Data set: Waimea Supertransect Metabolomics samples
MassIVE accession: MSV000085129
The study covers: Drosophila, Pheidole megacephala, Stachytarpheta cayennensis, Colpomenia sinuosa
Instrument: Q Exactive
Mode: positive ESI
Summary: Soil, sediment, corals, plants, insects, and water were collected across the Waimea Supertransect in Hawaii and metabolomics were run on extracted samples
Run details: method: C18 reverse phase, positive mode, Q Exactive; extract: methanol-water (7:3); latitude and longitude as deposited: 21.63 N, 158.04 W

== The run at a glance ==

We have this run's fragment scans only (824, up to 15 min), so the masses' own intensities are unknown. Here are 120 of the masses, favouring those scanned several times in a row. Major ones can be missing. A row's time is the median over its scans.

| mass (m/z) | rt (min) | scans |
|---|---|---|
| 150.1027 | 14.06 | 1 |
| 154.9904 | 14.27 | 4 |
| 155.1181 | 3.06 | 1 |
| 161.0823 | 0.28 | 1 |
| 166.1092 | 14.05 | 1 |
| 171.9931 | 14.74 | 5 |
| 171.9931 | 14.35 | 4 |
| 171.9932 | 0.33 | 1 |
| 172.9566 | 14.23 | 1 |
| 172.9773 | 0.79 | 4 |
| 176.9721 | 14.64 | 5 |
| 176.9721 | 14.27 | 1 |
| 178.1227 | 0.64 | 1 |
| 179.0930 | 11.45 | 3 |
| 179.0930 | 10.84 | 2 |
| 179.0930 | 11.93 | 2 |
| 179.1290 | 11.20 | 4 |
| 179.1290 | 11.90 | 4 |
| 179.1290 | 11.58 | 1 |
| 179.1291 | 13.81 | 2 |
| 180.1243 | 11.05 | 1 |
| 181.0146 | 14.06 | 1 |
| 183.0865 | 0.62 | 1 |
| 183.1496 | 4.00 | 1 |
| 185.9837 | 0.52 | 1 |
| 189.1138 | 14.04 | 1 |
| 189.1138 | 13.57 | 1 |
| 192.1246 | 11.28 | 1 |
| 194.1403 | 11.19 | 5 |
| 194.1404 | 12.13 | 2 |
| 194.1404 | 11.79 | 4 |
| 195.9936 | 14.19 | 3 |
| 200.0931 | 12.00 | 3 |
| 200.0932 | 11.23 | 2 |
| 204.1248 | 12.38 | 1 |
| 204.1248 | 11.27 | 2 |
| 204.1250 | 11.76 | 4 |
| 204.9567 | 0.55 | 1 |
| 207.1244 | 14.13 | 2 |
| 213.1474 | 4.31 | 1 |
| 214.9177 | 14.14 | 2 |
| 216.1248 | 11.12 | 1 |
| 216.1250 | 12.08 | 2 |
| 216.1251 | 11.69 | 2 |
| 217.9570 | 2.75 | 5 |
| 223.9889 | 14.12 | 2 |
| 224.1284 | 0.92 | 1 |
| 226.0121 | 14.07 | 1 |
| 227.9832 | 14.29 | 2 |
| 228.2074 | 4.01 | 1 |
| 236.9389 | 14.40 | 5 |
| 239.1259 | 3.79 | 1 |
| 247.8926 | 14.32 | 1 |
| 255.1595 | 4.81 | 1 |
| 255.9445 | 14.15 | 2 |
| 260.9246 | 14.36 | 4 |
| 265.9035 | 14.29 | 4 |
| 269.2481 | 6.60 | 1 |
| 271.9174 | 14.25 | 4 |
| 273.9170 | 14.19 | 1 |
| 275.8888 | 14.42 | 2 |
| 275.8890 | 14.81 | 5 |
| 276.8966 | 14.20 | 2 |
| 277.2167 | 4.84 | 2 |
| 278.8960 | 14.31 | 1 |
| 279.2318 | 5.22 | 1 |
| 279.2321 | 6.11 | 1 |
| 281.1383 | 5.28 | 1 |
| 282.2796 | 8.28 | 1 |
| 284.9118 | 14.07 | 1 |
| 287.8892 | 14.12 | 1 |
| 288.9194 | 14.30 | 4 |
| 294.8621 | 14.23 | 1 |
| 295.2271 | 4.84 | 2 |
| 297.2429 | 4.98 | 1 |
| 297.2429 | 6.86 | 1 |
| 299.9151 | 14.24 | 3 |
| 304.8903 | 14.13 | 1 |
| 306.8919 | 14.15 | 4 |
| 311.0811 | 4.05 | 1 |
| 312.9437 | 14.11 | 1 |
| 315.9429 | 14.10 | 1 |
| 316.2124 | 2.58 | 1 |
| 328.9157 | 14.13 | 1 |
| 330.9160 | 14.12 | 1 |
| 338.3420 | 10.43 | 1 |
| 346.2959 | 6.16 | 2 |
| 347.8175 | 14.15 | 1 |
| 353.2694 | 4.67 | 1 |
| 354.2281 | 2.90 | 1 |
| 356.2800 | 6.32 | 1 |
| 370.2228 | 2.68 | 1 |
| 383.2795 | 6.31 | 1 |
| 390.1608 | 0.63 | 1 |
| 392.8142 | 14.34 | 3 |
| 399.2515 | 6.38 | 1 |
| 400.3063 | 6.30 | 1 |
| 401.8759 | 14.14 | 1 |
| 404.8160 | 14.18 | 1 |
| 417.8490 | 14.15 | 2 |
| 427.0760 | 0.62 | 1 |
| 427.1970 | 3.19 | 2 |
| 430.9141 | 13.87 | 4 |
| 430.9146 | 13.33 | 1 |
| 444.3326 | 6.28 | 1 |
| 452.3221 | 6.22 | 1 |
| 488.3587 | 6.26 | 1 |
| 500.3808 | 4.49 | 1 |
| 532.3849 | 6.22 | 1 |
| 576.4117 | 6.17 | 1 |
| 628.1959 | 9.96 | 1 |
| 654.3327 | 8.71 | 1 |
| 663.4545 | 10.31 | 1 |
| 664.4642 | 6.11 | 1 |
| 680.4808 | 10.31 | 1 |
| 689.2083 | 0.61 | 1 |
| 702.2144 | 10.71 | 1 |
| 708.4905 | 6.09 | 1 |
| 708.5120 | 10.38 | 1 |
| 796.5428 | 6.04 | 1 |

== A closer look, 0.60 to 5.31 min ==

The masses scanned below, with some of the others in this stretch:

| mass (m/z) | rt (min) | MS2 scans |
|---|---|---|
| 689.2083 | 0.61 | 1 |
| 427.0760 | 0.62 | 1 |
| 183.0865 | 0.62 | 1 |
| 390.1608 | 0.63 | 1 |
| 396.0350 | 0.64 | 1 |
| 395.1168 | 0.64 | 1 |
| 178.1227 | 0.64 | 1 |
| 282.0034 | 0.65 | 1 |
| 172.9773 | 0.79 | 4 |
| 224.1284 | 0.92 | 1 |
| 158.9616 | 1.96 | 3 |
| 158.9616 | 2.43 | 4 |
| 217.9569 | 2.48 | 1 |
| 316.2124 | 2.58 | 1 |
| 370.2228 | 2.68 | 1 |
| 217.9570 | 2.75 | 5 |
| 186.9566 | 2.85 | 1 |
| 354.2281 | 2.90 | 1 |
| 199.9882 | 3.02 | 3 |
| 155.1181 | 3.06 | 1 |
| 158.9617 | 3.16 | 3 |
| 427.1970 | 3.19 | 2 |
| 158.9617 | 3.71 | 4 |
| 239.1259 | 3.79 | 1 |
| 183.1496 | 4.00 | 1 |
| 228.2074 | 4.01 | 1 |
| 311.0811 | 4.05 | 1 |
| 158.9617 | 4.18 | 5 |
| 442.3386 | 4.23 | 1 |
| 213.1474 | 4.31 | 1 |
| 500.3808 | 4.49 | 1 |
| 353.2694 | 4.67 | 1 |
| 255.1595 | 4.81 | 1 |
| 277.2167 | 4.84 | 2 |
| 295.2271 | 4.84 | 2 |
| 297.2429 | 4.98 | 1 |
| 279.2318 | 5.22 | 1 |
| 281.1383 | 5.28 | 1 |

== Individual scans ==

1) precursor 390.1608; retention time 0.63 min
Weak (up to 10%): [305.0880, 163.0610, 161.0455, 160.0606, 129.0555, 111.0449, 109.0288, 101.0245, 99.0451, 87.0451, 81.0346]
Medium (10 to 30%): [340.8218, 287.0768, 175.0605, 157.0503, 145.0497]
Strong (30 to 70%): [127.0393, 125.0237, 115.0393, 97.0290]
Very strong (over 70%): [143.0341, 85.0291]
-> Likely formula C13H24O12 ([M+NH4]+, ion C13H28NO12+). Likely class: Organooxygen compounds.
Peak formulas, by exact mass:
  81.0346: C5H5O+
  85.0291: C4H5O2+
  87.0451: C4H7O2+
  97.0290: C5H5O2+
  99.0451: C5H7O2+
  101.0245: C4H5O3+
  109.0288: C6H5O2+
  111.0449: C6H7O2+
  115.0393: C5H7O3+
  125.0237: C6H5O3+
  127.0393: C6H7O3+
  129.0555: C6H9O3+
  143.0341: C6H7O4+
  145.0497: C6H9O4+
  157.0503: C7H9O4+
  160.0606: C6H10NO4+
  161.0455: C6H9O5+
  163.0610: C6H11O5+
  175.0605: C7H11O5+
  287.0768: C12H15O8+
  305.0880: C12H17O9+

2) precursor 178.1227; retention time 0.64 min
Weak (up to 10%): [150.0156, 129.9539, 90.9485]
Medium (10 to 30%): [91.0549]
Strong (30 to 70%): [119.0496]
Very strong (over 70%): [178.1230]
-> The ion is C11H16NO+.
Peak formulas, by exact mass:
  91.0549: C7H7+
  119.0496: C8H7O+
  178.1230: precursor
Candidates for C11H16NO [M]+, with the chance of each:
  (2-formylphenyl)methyl-trimethylazanium, C[N+](C)(C)Cc1ccccc1C=O, p=38%
  (4-formylphenyl)methyl-trimethylazanium, C[N+](C)(C)Cc1ccc(C=O)cc1, p=25%
  trimethyl-(2-oxo-1-phenylethyl)azanium, C[N+](C)(C)C(C=O)c1ccccc1, p=5%
  trimethyl(phenacyl)azanium, C[N+](C)(C)CC(=O)c1ccccc1, p=5%
  something else, p=27%

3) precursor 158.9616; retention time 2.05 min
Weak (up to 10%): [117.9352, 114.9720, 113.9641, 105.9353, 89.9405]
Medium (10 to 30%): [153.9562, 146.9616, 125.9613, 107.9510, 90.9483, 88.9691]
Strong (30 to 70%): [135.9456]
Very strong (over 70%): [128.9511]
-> Reads as salt cluster ion.

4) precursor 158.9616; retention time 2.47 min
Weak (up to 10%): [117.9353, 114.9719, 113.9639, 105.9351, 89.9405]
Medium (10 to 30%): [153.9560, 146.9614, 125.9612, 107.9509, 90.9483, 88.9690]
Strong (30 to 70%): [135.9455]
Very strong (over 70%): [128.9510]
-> Reads as salt cluster ion.

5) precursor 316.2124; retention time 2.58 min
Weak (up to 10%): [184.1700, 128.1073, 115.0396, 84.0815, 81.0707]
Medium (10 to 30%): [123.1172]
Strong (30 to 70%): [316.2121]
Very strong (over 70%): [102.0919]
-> Likely formula C16H29NO5 ([M+H]+, ion C16H30NO5+). Likely class: Fatty Acyls.
Peak formulas, by exact mass:
  81.0707: C6H9+
  84.0815: C5H10N+
  102.0919: C5H12NO+
  115.0396: C5H7O3+
  123.1172: C9H15+
  316.2121: precursor
Candidates for C16H29NO5 [M+H]+, with the chance of each:
  COC(=O)CCC(=O)OCCN1C(C)(C)CC(O)CC1(C)C, p=11%
  CC1(C)CC(OC(=O)CCCC(=O)O)CC(C)(C)N1CCO (in silico), p=3%
  COC(=O)CCC(=O)OC1CC(C)(C)N(CCO)C(C)(C)C1 (in silico), p=3%
  something else, p=83%

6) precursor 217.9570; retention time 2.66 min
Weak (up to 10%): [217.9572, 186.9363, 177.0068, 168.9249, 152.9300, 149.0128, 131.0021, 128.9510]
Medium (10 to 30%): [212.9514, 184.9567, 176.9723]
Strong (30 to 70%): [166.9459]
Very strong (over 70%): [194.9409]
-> Reads as inorganic or metal-containing ion.

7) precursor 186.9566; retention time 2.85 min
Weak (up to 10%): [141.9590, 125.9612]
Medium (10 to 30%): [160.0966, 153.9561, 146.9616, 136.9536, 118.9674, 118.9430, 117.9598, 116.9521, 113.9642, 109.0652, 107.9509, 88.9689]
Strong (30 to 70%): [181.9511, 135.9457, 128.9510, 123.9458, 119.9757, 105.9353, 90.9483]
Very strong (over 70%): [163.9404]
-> Reads as inorganic or metal-containing ion.

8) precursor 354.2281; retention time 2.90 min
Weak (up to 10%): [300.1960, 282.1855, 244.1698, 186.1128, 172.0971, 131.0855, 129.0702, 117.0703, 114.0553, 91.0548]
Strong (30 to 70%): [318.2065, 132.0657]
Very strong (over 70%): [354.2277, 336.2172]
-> Likely formula C19H31NO5 ([M+H]+, ion C19H32NO5+).

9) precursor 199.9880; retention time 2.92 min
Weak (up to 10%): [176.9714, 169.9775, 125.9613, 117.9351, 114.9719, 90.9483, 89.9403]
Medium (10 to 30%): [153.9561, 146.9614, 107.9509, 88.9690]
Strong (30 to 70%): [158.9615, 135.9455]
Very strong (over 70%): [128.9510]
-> Reads as inorganic or metal-containing ion.

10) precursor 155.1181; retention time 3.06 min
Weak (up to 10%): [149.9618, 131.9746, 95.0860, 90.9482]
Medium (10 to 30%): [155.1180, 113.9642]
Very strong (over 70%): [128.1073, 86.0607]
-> Likely formula C8H14N2O ([M+H]+, ion C8H15N2O+).
Peak formulas, by exact mass:
  86.0607: C4H8NO+
  128.1073: C7H14NO+
  155.1180: precursor
Candidates for C8H14N2O [M+H]+, with the chance of each:
  4-propan-2-ylmorpholine-3-carbonitrile, CC(C)N1CCOCC1C#N, p=14%
  2-methyl-2-morpholin-4-ylpropanenitrile, CC(C)(C#N)N1CCOCC1, p=3%
  something else, p=83%

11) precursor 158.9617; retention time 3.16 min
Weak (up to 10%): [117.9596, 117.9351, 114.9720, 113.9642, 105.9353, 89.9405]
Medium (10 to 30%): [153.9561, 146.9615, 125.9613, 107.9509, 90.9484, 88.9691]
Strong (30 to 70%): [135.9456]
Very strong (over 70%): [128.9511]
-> Reads as salt cluster ion.

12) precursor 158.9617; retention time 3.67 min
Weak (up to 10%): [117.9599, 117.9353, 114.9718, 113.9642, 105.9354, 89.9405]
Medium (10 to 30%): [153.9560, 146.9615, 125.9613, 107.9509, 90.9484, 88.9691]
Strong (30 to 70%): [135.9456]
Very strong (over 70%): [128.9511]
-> Reads as salt cluster ion.

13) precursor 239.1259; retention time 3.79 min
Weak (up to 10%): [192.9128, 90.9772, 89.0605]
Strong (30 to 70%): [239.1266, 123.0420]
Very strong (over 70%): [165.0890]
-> Likely formula C11H20O4 ([M+Na]+, ion C11H20NaO4+). This scan alone may not settle the call.
Peak formulas, by exact mass:
  89.0605: C4H9O2+
  123.0420: C5H8NaO2+
  165.0890: C8H14NaO2+
  239.1266: precursor

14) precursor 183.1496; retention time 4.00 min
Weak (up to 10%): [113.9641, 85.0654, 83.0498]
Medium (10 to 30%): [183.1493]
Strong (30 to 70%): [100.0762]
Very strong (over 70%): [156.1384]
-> The ion is C10H19N2O+.
Peak formulas, by exact mass:
  83.0498: C5H7O+
  85.0654: C5H9O+
  100.0762: C5H10NO+
  156.1384: C9H18NO+
  183.1493: precursor

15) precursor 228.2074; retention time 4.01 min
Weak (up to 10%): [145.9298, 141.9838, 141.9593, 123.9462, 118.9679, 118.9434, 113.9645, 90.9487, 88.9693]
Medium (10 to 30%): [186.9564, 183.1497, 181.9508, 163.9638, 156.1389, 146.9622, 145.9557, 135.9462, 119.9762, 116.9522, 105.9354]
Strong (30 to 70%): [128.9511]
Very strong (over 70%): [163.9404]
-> Reads as inorganic or metal-containing ion.

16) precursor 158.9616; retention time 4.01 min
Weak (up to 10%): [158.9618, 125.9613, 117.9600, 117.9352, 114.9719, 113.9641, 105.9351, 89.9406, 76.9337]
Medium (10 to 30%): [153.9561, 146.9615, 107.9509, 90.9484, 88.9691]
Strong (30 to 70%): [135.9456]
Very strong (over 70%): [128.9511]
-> Reads as salt cluster ion.

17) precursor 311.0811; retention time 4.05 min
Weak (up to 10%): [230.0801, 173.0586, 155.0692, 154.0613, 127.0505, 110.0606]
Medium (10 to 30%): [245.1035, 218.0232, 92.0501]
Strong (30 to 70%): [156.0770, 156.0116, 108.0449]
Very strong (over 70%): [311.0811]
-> Neutral formula C12H14N4O4S ([M+H]+); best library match Sulfadimethoxine, SMILES COc1cc(NS(=O)(=O)c2ccc(N)cc2)nc(OC)n1. Belongs to Benzenoids > Benzene and substituted derivatives.
Peak formulas, by exact mass:
  92.0501: C6H6N+ (*c1ccc(N)cc1)
  108.0449: C6H6NO+
  110.0606: C6H8NO+
  127.0505: C5H7N2O2+
  154.0613: C6H8N3O2+ (*Nc1cc(OC)nc(OC)n1)
  156.0116: C6H6NO2S+ (*S(=O)(=O)c1ccc(N)cc1)
  156.0770: C6H10N3O2+ (*Nc1cc(OC)nc(OC)n1)
  218.0232: C6H8N3O4S+ (*S(=O)(=O)Nc1cc(OC)nc(OC)n1)
  245.1035: C12H13N4O2+
  311.0811: precursor

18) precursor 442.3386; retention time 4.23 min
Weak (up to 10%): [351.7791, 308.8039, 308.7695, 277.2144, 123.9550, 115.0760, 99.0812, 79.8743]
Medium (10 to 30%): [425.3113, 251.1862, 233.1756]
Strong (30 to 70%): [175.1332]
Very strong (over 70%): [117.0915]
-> Tentatively PPG (7), CC(O)COC(C)COC(C)COC(C)COC(C)COC(C)COC(C)CO (C21H44O8, [M+NH4]+). Likely class: Organooxygen compounds.
Peak formulas, by exact mass:
  99.0812: C6H11O+
  115.0760: C6H11O2+
  117.0915: C6H13O2+
  175.1332: C9H19O3+
  233.1756: C12H25O4+
  251.1862: C12H27O5+
  425.3113: C21H45O8+
Candidates for C21H44O8 [M+NH4]+, with the chance of each:
  PPG (7), CC(O)COC(C)COC(C)COC(C)COC(C)COC(C)COC(C)CO, p=67%
  CC(O)COCC(C)OCC(C)OCC(C)OCC(C)OCC(C)OCC(C)O, p=4%
  something else, p=29%

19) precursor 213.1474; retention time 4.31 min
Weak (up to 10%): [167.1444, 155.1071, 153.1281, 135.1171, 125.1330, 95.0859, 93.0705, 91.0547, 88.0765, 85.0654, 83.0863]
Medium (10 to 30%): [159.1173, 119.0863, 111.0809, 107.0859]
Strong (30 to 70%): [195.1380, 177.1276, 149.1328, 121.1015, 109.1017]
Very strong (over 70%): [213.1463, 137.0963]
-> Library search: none. No confident formula. Losses from the precursor: H2O to 195.1380, 2 H2O to 177.1276, 3 H2O to 159.1173, CH2O2 + H2O to 149.1328. Low-mass fragments fit 155.1071 C9H15O2+, 153.1281 C10H17O+, 149.1328 C11H17+, 137.0963 C9H13O+, 135.1171 C10H15+, 125.1330 C9H17+, 121.1015 C9H13+, 111.0809 C7H11O+, 109.1017 C8H13+, 107.0859 C8H11+, 95.0859 C7H11+, 93.0705 C7H9+, 83.0863 C6H11+.

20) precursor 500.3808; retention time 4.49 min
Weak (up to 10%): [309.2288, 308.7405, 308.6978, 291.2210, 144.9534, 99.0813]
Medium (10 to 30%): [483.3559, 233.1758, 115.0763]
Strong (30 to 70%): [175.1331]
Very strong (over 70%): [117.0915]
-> Tentatively PPG (8), CC(O)COC(C)COC(C)COC(C)COC(C)COC(C)COC(C)COC(C)CO (C24H50O9, [M+NH4]+). Likely class: Organooxygen compounds.
Peak formulas, by exact mass:
  99.0813: C6H11O+
  115.0763: C6H11O2+
  117.0915: C6H13O2+
  175.1331: C9H19O3+
  233.1758: C12H25O4+
  309.2288: C15H33O6+
  483.3559: C24H51O9+
Candidates for C24H50O9 [M+NH4]+, with the chance of each:
  PPG (8), CC(O)COC(C)COC(C)COC(C)COC(C)COC(C)COC(C)COC(C)CO, p=65%
  OCCCOCCCOCCCOCCCOCCCOCCCOCCCOCCCO, p=5%
  CC(O)COC(C)COC(C)COC(C)COCC(C)OCC(C)OCC(C)OCC(C)O, p=4%
  something else, p=26%

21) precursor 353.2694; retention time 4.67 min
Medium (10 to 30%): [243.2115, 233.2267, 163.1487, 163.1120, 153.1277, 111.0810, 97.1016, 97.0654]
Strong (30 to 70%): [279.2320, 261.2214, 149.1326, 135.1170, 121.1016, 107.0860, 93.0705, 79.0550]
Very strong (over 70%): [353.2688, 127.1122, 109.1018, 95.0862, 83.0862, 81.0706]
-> Tentatively the lipid MG 18:2;O (C21H38O5, [M+H-H2O]+).
Peak formulas, by exact mass:
  79.0550: C6H7+
  81.0706: C6H9+
  83.0862: C6H11+
  93.0705: C7H9+
  95.0862: C7H11+
  97.0654: C6H9O+
  97.1016: C7H13+
  107.0860: C8H11+
  109.1018: C8H13+
  111.0810: C7H11O+
  121.1016: C9H13+
  127.1122: C8H15O+
  135.1170: C10H15+
  149.1326: C11H17+
  153.1277: C10H17O+
  163.1120: C11H15O+
  163.1487: C12H19+
  233.2267: C17H29+
  243.2115: C18H27+
  353.2688: precursor

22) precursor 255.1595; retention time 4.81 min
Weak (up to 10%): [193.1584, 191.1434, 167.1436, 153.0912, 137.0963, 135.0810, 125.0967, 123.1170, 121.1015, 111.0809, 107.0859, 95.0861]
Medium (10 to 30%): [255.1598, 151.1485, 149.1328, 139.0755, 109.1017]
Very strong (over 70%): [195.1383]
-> The ion is C14H23O4+.
Peak formulas, by exact mass:
  95.0861: C7H11+
  109.1017: C8H13+
  137.0963: C9H13O+
  139.0755: C8H11O2+
  149.1328: C11H17+
  151.1485: C11H19+
  167.1436: C11H19O+
  195.1383: C12H19O2+
  255.1598: precursor

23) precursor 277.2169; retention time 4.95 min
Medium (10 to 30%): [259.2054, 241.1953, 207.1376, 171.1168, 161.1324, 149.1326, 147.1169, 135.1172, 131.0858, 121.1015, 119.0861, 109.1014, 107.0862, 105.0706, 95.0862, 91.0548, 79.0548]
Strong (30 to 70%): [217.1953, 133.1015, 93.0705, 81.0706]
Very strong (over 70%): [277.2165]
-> The ion is C18H29O2+. Likely class: Fatty Acyls.
Peak formulas, by exact mass:
  79.0548: C6H7+
  81.0706: C6H9+
  91.0548: C7H7+
  93.0705: C7H9+
  95.0862: C7H11+
  105.0706: C8H9+
  107.0862: C8H11+
  109.1014: C8H13+
  119.0861: C9H11+
  121.1015: C9H13+
  131.0858: C10H11+
  133.1015: C10H13+
  135.1172: C10H15+
  147.1169: C11H15+
  149.1326: C11H17+
  161.1324: C12H17+
  217.1953: C16H25+
  241.1953: C18H25+
  277.2165: precursor

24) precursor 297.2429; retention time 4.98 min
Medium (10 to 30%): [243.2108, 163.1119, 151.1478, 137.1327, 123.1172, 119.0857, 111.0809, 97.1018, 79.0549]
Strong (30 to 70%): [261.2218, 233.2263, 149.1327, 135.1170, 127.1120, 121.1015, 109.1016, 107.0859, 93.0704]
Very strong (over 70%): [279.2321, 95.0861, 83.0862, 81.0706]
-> The ion is C18H33O3+.
Peak formulas, by exact mass:
  79.0549: C6H7+
  81.0706: C6H9+
  83.0862: C6H11+
  93.0704: C7H9+
  95.0861: C7H11+
  97.1018: C7H13+
  107.0859: C8H11+
  109.1016: C8H13+
  111.0809: C7H11O+
  119.0857: C9H11+
  121.1015: C9H13+
  123.1172: C9H15+
  127.1120: C8H15O+
  135.1170: C10H15+
  137.1327: C10H17+
  149.1327: C11H17+
  163.1119: C11H15O+
  243.2108: C18H27+
  261.2218: C18H29O+

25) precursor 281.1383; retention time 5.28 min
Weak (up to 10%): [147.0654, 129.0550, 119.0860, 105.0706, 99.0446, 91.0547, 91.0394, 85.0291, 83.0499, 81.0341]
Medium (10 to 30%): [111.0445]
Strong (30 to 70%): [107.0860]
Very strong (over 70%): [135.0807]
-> The ion is C15H21O5+.
Peak formulas, by exact mass:
  81.0341: C5H5O+
  83.0499: C5H7O+
  85.0291: C4H5O2+
  91.0394: C3H7O3+
  107.0860: C8H11+
  111.0445: C6H7O2+
  119.0860: C9H11+
  129.0550: C6H9O3+
  135.0807: C9H11O+
  147.0654: C6H11O4+
Candidates for C15H22O6 [M+H-H2O]+, with the chance of each:
  Cc1ccc(C2OC(CO)C(O)C(C(O)CO)O2)cc1C, p=9%
  Cc1ccc(C2OCC(O)C(C(O)C(O)CO)O2)c(C)c1, p=5%
  something else, p=86%

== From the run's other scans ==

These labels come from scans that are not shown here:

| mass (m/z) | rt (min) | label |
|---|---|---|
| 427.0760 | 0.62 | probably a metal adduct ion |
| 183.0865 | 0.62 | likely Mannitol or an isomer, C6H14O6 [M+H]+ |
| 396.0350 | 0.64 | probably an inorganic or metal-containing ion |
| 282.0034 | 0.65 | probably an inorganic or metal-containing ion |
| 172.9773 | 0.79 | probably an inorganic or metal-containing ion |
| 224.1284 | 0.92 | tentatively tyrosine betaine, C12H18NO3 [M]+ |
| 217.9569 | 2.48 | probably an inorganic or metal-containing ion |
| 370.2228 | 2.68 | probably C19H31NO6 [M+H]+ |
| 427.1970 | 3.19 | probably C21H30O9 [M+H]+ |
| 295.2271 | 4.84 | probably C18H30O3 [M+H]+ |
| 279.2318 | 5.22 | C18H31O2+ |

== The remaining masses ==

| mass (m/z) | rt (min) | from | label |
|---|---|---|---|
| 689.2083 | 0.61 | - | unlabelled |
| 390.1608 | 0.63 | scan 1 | probably C13H24O12 [M+NH4]+ |
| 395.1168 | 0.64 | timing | probably [M+Na]+ of the molecule that gives 390.1608 (C13H24O12) |
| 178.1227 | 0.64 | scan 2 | C11H16NO+ |
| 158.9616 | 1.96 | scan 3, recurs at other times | probably a salt cluster ion (perhaps background, or a peak's tail) |
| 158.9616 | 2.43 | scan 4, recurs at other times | probably a salt cluster ion (perhaps background, or a peak's tail) |
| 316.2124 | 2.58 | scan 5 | probably C16H29NO5 [M+H]+ |
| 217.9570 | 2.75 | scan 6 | probably an inorganic or metal-containing ion |
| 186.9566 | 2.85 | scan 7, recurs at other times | probably an inorganic or metal-containing ion (perhaps background, or a peak's tail) |
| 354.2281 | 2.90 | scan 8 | probably C19H31NO5 [M+H]+ |
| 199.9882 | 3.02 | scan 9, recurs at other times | probably an inorganic or metal-containing ion (perhaps background, or a peak's tail) |
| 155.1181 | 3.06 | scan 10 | probably C8H14N2O [M+H]+ |
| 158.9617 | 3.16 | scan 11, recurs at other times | probably a salt cluster ion (perhaps background, or a peak's tail) |
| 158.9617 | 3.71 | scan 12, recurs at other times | probably a salt cluster ion (perhaps background, or a peak's tail) |
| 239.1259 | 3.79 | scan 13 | probably C11H20O4 [M+Na]+ |
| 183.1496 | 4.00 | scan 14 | C10H19N2O+ |
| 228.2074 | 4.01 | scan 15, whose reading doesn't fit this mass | unlabelled |
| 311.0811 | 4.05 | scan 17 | putatively Sulfadimethoxine, C12H14N4O4S [M+H]+, often an added standard |
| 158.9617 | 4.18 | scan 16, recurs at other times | probably a salt cluster ion (perhaps background, or a peak's tail) |
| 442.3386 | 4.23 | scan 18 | tentatively PPG (7), C21H44O8 [M+NH4]+, usually a lab contaminant |
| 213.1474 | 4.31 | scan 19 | unlabelled |
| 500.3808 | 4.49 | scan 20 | tentatively PPG (8), C24H50O9 [M+NH4]+, usually a lab contaminant |
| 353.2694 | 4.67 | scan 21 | tentatively MG 18:2;O, C21H38O5 [M+H-H2O]+ |
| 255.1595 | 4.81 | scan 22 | C14H23O4+ |
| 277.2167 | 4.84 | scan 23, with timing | probably [M+H-H2O]+ of the molecule that gives 295.2271 (C18H30O3) |
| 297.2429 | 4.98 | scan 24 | C18H33O3+ |
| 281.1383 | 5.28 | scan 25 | C15H21O5+ |

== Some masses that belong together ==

- At 0.63 min, 2 masses probably come from one molecule, C13H24O12: 390.1608 [M+NH4]+ and 395.1168 [M+Na]+.
- At 4.84 min, 2 masses probably come from one molecule, C18H30O3: 295.2271 [M+H]+ and 277.2167 [M+H-H2O]+.